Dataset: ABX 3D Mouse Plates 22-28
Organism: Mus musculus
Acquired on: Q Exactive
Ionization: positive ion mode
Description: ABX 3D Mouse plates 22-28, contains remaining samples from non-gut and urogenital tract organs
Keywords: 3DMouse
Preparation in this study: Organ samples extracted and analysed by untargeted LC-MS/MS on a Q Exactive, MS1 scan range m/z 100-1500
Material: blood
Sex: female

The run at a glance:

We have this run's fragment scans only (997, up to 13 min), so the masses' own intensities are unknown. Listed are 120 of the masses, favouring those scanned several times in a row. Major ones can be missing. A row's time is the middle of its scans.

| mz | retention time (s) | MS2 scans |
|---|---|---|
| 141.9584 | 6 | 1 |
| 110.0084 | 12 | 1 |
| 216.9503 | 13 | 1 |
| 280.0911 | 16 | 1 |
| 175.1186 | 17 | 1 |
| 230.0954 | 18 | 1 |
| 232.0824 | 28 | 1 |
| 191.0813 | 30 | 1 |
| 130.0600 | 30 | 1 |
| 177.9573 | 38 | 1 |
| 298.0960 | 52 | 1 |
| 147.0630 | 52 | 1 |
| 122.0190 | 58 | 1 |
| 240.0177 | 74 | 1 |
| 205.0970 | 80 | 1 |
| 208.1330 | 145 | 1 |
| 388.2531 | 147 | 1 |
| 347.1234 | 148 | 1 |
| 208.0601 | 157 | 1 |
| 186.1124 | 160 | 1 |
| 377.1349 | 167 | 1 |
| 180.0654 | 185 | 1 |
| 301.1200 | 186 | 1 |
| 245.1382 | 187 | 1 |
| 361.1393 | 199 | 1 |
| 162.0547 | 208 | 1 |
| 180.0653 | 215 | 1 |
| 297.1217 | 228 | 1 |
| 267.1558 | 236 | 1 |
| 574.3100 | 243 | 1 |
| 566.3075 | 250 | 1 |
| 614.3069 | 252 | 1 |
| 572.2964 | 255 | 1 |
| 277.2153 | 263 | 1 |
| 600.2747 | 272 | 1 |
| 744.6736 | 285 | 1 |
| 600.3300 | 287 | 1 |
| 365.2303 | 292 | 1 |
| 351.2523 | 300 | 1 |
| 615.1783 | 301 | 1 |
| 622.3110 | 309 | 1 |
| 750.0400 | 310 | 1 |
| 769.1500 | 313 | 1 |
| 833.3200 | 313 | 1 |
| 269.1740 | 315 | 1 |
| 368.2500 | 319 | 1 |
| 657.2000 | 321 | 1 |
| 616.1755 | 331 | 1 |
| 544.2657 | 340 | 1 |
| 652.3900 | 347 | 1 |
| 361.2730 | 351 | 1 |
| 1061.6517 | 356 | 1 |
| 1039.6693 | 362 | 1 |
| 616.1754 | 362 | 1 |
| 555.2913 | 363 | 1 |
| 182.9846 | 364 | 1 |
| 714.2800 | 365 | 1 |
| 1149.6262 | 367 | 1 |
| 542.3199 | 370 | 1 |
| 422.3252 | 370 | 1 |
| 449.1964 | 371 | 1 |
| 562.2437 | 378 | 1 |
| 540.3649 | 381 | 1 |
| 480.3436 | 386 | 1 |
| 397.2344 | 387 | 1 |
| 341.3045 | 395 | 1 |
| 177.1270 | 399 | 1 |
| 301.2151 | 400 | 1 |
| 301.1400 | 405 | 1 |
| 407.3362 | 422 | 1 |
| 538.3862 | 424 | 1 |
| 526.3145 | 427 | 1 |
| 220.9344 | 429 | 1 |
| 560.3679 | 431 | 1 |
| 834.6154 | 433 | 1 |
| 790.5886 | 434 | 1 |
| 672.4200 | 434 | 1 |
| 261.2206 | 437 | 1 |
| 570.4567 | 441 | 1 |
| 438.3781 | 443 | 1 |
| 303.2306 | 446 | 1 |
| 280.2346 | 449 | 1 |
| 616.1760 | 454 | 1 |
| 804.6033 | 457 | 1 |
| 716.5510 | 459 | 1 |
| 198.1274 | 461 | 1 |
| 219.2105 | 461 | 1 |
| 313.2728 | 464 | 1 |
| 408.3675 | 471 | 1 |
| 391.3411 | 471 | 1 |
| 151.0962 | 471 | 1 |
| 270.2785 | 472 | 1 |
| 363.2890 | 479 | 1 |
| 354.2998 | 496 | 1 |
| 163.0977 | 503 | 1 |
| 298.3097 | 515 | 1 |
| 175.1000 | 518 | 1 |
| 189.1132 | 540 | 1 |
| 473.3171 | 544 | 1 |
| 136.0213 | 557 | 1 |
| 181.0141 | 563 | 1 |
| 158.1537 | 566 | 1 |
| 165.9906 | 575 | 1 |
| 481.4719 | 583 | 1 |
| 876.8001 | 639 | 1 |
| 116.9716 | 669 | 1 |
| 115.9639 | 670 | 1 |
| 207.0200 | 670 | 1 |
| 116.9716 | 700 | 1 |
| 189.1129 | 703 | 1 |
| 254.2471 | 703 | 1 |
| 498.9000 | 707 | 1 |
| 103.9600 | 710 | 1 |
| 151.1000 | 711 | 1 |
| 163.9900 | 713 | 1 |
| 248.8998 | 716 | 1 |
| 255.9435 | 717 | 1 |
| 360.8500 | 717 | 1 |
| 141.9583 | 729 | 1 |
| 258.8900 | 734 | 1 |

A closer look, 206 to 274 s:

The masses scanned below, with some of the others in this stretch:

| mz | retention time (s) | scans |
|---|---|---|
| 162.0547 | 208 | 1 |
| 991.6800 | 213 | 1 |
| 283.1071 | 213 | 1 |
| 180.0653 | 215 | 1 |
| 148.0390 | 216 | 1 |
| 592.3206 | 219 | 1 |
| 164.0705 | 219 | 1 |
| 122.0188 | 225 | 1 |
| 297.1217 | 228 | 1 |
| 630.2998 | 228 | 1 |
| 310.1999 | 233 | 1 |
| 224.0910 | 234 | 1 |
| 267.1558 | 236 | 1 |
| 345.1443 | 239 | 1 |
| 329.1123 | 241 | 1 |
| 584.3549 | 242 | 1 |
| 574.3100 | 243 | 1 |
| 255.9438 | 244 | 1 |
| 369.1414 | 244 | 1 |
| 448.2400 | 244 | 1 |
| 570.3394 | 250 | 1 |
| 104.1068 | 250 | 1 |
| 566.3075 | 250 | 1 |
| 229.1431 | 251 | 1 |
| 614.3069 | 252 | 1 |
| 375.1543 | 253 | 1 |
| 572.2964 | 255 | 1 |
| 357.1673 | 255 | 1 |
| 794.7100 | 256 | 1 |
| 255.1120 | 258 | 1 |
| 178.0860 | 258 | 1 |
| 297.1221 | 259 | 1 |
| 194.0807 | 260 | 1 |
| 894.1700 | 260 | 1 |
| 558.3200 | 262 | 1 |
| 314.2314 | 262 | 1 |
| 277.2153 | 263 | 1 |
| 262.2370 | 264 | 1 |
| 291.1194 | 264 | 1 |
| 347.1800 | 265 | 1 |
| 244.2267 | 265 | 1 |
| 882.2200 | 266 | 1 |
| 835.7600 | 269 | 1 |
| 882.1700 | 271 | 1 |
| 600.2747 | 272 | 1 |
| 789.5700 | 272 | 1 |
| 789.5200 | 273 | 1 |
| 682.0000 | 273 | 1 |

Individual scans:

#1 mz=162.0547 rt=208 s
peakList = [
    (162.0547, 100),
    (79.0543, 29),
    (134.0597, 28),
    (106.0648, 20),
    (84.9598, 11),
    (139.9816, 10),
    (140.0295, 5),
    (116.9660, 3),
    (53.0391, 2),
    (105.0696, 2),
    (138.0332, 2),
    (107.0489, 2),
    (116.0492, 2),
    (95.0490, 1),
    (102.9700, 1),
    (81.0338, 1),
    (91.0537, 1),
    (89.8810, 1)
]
Composition C9H8NO2+; not identified further. Confidence 1.00.
Peak assignments: 53.0391: C4H5+; 79.0543: C6H7+ (C3HNO2 lost); 81.0338: C5H5O+ (C4H3NO lost); 91.0537: C7H7+ (C2HNO2 lost); 95.0490: C6H7O+ (C3HNO lost); 106.0648: C7H8N+ (C2O2 lost); 107.0489: C7H7O+ (C2HNO lost); 116.0492: C8H6N+ (CH2O2 lost); 134.0597: C8H8NO+ (CO lost); 162.0547: C9H8NO2+ precursor

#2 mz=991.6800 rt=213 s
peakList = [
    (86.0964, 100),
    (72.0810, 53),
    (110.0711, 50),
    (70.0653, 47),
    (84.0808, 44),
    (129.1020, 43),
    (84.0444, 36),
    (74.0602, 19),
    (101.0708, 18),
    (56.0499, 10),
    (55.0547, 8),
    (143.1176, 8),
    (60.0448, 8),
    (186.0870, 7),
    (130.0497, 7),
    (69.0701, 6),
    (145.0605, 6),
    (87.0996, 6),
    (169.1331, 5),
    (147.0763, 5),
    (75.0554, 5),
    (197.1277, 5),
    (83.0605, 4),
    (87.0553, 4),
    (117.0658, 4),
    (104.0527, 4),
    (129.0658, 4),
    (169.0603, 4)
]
Fragments with one fitting formula: 169.1331 C9H17N2O+, 147.0763 C5H11N2O3+, 145.0605 C5H9N2O3+, 143.1176 C7H15N2O+, 130.0497 C5H8NO3+, 129.1020 C6H13N2O+, 110.0711 C5H8N3+, 101.0708 C4H9N2O+, 86.0964 C5H12N+, 84.0808 C5H10N+, 84.0444 C4H6NO+, 74.0602 C3H8NO+, 72.0810 C4H10N+, 70.0653 C4H8N+, 69.0701 C5H9+, 60.0448 C2H6NO+, 56.0499 C3H6N+, 55.0547 C4H7+.

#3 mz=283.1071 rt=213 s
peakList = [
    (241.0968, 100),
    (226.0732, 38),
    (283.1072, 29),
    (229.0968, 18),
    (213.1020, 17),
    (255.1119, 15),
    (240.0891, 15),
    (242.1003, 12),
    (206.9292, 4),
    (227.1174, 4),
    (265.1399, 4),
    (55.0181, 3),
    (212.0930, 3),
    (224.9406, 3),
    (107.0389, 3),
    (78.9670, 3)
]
Tentative composition C16H15N2O3+. This ion alone may not settle the call. Confidence 0.89.
Peak assignments: 213.1020: C13H13N2O+ (C3H2O2 lost); 226.0732: C13H10N2O2+•; 227.1174: C14H15N2O+ (C2O2 lost); 229.0968: C13H13N2O2+ (C3H2O lost); 240.0891: C14H12N2O2+•; 241.0968: C14H13N2O2+ (C2H2O lost); 255.1119: C15H15N2O2+ (CO lost); 283.1072: C16H15N2O3+ precursor

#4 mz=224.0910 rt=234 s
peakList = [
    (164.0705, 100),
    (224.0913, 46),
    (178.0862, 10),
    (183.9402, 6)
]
C11H14NO4+; most likely C11H13NO4 as [M+H]+. No structure assigned. Confidence 0.83.
Peak assignments: 164.0705: C9H10NO2+ (C2H4O2 lost); 178.0862: C10H12NO2+ (CH2O2 lost); 224.0913: C11H14NO4+ precursor

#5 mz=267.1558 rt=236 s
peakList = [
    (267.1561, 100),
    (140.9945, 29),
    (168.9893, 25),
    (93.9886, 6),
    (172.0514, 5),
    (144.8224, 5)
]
Likely inorganic or metal-containing ion. This scan alone may not settle the call. Confidence 0.64.

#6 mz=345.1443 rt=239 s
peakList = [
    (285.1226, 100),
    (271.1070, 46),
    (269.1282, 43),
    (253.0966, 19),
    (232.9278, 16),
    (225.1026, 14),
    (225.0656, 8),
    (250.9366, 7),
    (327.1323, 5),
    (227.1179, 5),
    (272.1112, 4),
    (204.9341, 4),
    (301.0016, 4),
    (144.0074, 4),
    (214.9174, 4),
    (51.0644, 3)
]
Neutral losses: C2H4O2 to 285.1226. Candidate ion formulas, none certain: C18H21N2O5+, score 0.74. Top candidate: [M+H]+ of C18H20N2O5. If C18H21N2O5+: fragments: 327.1323 C18H19N2O4+, 285.1226 C16H17N2O3+, 271.1070 C15H15N2O3+, 269.1282 C16H17N2O2+, 253.0966 C15H13N2O2+, 227.1179 C14H15N2O+, 225.1026 C14H13N2O+, 225.0656 C13H9N2O2+.

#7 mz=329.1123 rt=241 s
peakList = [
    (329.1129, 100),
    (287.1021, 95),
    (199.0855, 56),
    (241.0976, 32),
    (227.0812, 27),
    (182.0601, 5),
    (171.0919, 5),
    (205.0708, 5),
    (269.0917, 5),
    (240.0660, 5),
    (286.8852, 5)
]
Tentative composition C17H17N2O5+. Confidence 0.70.
Peak assignments: 171.0919: C11H11N2+; 182.0601: C12H8NO+; 199.0855: C12H11N2O+; 227.0812: C13H11N2O2+; 240.0660: C14H10NO3+ (C3H7NO2 lost); 241.0976: C14H13N2O2+ (C3H4O3 lost); 269.0917: C15H13N2O3+ (C2H4O2 lost); 287.1021: C15H15N2O4+ (C2H2O lost); 329.1129: C17H17N2O5+ precursor

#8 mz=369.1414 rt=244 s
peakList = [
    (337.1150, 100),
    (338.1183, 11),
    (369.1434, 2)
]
Tentative composition C18H22N2NaO5+. This ion alone may not settle the call. Confidence 0.51.
Peak assignments: 337.1150: C17H18N2NaO4+ (CH4O lost); 369.1434: C18H22N2NaO5+ precursor

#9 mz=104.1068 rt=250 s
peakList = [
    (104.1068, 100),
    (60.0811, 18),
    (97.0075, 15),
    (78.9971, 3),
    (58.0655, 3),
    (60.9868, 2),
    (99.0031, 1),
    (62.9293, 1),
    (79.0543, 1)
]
Composition C5H14NO+; not identified further. Possibly formed in the source. Confidence 1.00.
Peak assignments: 58.0655: C3H8N+ (C2H6O lost); 60.0811: C3H10N+ (C2H4O lost); 104.1068: C5H14NO+ precursor

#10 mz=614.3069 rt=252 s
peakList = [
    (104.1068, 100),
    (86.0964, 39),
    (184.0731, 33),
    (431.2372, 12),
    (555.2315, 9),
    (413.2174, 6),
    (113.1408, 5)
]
C28H50NNaO10P+; most likely C28H50NO10P as [M+Na]+. No structure assigned. Confidence 0.96. Class: Fatty Acyls.
Ranked candidates for C28H50NO10P [M+Na]+: 0.36 2-(prostaglandin H2)-glycero-3-phosphocholine, CCCCCC(O)C=CC1C2CC(OO2)C1CC=CCCCC(=O)OC(CO)COP(=O)([O-])OCC[N+](C)(C)C; 0.22 2-(prostaglandin E2)-glycero-3-phosphocholine, CCCCCC(O)C=CC1C(O)CC(=O)C1CC=CCCCC(=O)OC(CO)COP(=O)([O-])OCC[N+](C)(C)C; 0.42 something else
Peak assignments: 86.0964: C5H12N+; 104.1068: C5H14NO+; 555.2315: C25H41NaO10P+ (C3H9N lost)

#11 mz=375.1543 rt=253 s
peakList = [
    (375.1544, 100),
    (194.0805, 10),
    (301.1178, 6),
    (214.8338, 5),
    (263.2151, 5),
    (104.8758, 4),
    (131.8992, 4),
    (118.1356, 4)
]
Tentative composition C19H23N2O6+.

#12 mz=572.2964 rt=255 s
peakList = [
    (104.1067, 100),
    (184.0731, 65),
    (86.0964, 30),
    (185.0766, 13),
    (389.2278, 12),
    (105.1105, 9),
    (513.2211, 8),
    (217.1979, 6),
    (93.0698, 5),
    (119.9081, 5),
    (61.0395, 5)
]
Tentative composition C26H48NNaO9P+. Confidence 0.56.
Peak assignments: 86.0964: C5H12N+; 93.0698: C7H9+; 104.1067: C5H14NO+; 513.2211: C23H39NaO9P+ (C3H9N lost)

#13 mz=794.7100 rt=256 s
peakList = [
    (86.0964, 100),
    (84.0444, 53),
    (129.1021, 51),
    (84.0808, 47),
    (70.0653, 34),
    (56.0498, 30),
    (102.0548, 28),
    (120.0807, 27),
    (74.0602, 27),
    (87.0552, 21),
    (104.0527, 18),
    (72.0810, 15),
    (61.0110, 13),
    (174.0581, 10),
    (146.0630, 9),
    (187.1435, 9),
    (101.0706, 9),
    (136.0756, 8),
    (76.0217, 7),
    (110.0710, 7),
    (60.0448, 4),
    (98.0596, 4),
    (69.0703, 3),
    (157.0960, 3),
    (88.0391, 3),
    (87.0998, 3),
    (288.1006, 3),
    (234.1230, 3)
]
Fragments with one fitting formula: 136.0756 C8H10NO+, 129.1021 C6H13N2O+, 120.0807 C8H10N+, 110.0710 C5H8N3+, 102.0548 C4H8NO2+, 101.0706 C4H9N2O+, 87.0552 C3H7N2O+, 86.0964 C5H12N+, 84.0808 C5H10N+, 84.0444 C4H6NO+, 74.0602 C3H8NO+, 72.0810 C4H10N+, 70.0653 C4H8N+, 56.0498 C3H6N+.

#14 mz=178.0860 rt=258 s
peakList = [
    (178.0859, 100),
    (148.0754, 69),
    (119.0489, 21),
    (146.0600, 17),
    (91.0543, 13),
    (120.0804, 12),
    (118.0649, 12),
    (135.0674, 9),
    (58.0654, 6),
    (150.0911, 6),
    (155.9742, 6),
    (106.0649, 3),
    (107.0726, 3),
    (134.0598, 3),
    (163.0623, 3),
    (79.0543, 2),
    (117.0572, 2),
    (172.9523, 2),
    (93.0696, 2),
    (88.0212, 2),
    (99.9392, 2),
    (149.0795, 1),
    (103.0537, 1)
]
Composition C10H12NO2+; not identified further. Confidence 0.94.
Peak assignments: 58.0654: C3H8N+; 91.0543: C7H7+ (C3H5NO2 lost); 106.0649: C7H8N+ (C3H4O2 lost); 118.0649: C8H8N+ (C2H4O2 lost); 119.0489: C8H7O+ (C2H5NO lost); 120.0804: C8H10N+ (C2H2O2 lost); 134.0598: C8H8NO+ (C2H4O lost); 135.0674: C8H9NO+•; 146.0600: C9H8NO+ (CH4O lost); 148.0754: C9H10NO+ (CH2O lost); 150.0911: C9H12NO+ (CO lost); 178.0859: C10H12NO2+ precursor

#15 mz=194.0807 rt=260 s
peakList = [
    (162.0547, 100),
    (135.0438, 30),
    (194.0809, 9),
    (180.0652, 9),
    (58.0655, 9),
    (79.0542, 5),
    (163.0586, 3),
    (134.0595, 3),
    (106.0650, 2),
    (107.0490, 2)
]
C10H12NO3+; most likely C10H11NO3 as [M+H]+. No structure assigned. Confidence 0.84.
Peak assignments: 58.0655: C3H8N+; 79.0542: C6H7+; 135.0438: C8H7O2+ (C2H5NO lost); 162.0547: C9H8NO2+ (CH4O lost); 180.0652: C9H10NO3+ (CH2 lost); 194.0809: C10H12NO3+ precursor

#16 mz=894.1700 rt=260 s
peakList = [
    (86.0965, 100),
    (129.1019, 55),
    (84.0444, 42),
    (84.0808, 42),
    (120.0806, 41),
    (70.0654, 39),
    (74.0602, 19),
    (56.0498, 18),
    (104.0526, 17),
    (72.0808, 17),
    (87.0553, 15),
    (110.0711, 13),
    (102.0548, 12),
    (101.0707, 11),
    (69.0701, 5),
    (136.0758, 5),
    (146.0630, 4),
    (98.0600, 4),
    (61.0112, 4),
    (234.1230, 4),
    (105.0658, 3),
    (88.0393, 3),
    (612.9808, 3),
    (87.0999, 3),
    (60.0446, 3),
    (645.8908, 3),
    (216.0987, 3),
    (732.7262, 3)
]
Fragments with one fitting formula: 129.1019 C6H13N2O+, 120.0806 C8H10N+, 110.0711 C5H8N3+, 102.0548 C4H8NO2+, 101.0707 C4H9N2O+, 87.0553 C3H7N2O+, 86.0965 C5H12N+, 84.0808 C5H10N+, 84.0444 C4H6NO+, 74.0602 C3H8NO+, 72.0808 C4H10N+, 70.0654 C4H8N+, 56.0498 C3H6N+.

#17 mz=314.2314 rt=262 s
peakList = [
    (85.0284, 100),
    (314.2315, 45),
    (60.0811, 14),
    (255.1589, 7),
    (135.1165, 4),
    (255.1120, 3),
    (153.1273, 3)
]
[M]+ of CAR 10:1, C17H32NO4; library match, given at the level the spectrum supports. The chain is known only by its carbons and double bonds.
Peak assignments: 60.0811: C3H10N+; 85.0284: C4H5O2+; 135.1165: C10H15+; 153.1273: C10H17O+; 255.1589: C14H23O4+ (C3H9N lost); 314.2315: C17H32NO4+ precursor

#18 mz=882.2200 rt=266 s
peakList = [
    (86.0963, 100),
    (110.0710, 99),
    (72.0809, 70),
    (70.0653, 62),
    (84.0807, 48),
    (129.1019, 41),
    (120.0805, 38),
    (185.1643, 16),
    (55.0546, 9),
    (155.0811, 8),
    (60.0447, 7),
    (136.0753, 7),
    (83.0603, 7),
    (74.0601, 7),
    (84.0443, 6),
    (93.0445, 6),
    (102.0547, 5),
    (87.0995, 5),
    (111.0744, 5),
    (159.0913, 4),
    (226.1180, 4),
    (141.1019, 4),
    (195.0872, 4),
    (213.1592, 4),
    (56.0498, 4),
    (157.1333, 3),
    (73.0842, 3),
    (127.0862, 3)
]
Fragments with one fitting formula: 155.0811 C7H11N2O2+, 136.0753 C8H10NO+, 129.1019 C6H13N2O+, 120.0805 C8H10N+, 110.0710 C5H8N3+, 102.0547 C4H8NO2+, 93.0445 C5H5N2+, 86.0963 C5H12N+, 84.0807 C5H10N+, 84.0443 C4H6NO+, 83.0603 C4H7N2+, 74.0601 C3H8NO+, 72.0809 C4H10N+, 70.0653 C4H8N+, 60.0447 C2H6NO+, 55.0546 C4H7+.

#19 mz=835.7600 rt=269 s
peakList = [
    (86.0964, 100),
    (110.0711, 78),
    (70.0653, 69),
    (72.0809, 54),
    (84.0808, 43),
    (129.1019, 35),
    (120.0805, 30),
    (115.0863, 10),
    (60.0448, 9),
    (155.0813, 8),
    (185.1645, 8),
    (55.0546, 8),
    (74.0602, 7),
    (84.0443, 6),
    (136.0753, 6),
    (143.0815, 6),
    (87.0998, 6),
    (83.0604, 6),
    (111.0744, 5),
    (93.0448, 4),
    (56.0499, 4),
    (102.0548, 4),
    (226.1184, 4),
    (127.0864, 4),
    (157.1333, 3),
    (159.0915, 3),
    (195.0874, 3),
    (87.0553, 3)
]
Fragments with one fitting formula: 155.0813 C7H11N2O2+, 143.0815 C6H11N2O2+, 136.0753 C8H10NO+, 129.1019 C6H13N2O+, 120.0805 C8H10N+, 115.0863 C5H11N2O+, 110.0711 C5H8N3+, 86.0964 C5H12N+, 84.0808 C5H10N+, 84.0443 C4H6NO+, 83.0604 C4H7N2+, 74.0602 C3H8NO+, 72.0809 C4H10N+, 70.0653 C4H8N+, 60.0448 C2H6NO+, 55.0546 C4H7+.

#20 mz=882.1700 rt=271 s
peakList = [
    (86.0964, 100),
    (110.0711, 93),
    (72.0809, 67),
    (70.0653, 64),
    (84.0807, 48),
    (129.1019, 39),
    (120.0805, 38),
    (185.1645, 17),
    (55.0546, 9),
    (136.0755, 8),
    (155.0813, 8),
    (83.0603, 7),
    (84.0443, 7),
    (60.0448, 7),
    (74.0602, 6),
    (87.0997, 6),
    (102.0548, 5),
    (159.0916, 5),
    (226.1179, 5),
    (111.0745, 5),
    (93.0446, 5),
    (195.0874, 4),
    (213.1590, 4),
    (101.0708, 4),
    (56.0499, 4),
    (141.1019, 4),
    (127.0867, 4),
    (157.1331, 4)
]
Fragments with one fitting formula: 159.0916 C10H11N2+, 155.0813 C7H11N2O2+, 136.0755 C8H10NO+, 129.1019 C6H13N2O+, 120.0805 C8H10N+, 110.0711 C5H8N3+, 102.0548 C4H8NO2+, 86.0964 C5H12N+, 84.0807 C5H10N+, 84.0443 C4H6NO+, 83.0603 C4H7N2+, 74.0602 C3H8NO+, 72.0809 C4H10N+, 70.0653 C4H8N+, 60.0448 C2H6NO+, 55.0546 C4H7+.

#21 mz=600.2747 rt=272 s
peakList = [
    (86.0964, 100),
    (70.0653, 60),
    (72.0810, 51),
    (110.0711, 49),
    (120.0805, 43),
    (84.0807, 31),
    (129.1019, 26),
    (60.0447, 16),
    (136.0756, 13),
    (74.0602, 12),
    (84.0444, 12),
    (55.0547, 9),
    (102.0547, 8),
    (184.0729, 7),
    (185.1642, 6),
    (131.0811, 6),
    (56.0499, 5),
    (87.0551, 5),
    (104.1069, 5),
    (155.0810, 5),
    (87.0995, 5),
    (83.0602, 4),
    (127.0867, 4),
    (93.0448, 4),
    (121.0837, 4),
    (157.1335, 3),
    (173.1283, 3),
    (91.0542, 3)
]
Fragments with one fitting formula: 155.0810 C7H11N2O2+, 136.0756 C8H10NO+, 131.0811 C5H11N2O2+, 129.1019 C6H13N2O+, 120.0805 C8H10N+, 110.0711 C5H8N3+, 104.1069 C5H14NO+, 102.0547 C4H8NO2+, 87.0551 C3H7N2O+, 86.0964 C5H12N+, 84.0807 C5H10N+, 84.0444 C4H6NO+, 74.0602 C3H8NO+, 72.0810 C4H10N+, 70.0653 C4H8N+, 60.0447 C2H6NO+, 56.0499 C3H6N+, 55.0547 C4H7+. Candidate ion formulas, none certain: C27H42N3O12+, score 0.08.

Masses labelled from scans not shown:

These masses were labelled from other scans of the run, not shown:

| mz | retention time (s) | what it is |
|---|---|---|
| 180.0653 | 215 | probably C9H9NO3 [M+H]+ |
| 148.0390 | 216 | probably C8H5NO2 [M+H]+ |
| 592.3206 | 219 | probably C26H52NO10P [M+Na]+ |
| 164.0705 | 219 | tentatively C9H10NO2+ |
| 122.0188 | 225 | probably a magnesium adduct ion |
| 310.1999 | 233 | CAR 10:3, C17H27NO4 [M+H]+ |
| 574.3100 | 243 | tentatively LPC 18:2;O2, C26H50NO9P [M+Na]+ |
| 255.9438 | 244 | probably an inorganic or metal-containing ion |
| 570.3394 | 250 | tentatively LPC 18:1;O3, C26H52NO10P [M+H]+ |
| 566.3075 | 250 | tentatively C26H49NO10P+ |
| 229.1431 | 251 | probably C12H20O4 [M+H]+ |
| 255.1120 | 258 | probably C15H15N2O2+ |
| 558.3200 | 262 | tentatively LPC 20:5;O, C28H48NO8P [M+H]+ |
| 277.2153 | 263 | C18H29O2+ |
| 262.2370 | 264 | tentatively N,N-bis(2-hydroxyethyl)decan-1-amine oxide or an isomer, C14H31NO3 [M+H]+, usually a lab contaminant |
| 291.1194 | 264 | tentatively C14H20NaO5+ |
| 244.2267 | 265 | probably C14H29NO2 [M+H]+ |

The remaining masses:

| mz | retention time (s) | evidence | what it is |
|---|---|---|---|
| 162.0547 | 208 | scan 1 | C9H8NO2+ |
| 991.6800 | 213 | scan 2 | unknown |
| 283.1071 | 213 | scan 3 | tentatively C16H15N2O3+ |
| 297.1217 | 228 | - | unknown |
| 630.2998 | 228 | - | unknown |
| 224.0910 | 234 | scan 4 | probably C11H13NO4 [M+H]+ |
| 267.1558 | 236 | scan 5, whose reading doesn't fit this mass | unknown |
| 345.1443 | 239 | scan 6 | unknown |
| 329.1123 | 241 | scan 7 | tentatively C17H17N2O5+ |
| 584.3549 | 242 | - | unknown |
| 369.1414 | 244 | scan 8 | tentatively C18H22N2NaO5+ |
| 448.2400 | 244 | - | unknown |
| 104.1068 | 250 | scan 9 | C5H14NO+ |
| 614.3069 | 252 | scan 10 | probably C28H50NO10P [M+Na]+ |
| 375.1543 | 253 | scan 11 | tentatively C19H23N2O6+ |
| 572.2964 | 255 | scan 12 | tentatively C26H48NNaO9P+ |
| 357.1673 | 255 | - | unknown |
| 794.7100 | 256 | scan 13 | unknown |
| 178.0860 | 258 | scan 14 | C10H12NO2+ |
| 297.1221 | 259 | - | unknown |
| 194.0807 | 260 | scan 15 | probably C10H11NO3 [M+H]+ |
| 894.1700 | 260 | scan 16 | unknown |
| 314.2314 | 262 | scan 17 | putatively CAR 10:1, C17H32NO4 [M]+ |
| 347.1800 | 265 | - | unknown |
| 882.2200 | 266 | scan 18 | unknown |
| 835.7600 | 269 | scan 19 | unknown |
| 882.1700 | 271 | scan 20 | unknown |
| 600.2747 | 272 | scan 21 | unknown |
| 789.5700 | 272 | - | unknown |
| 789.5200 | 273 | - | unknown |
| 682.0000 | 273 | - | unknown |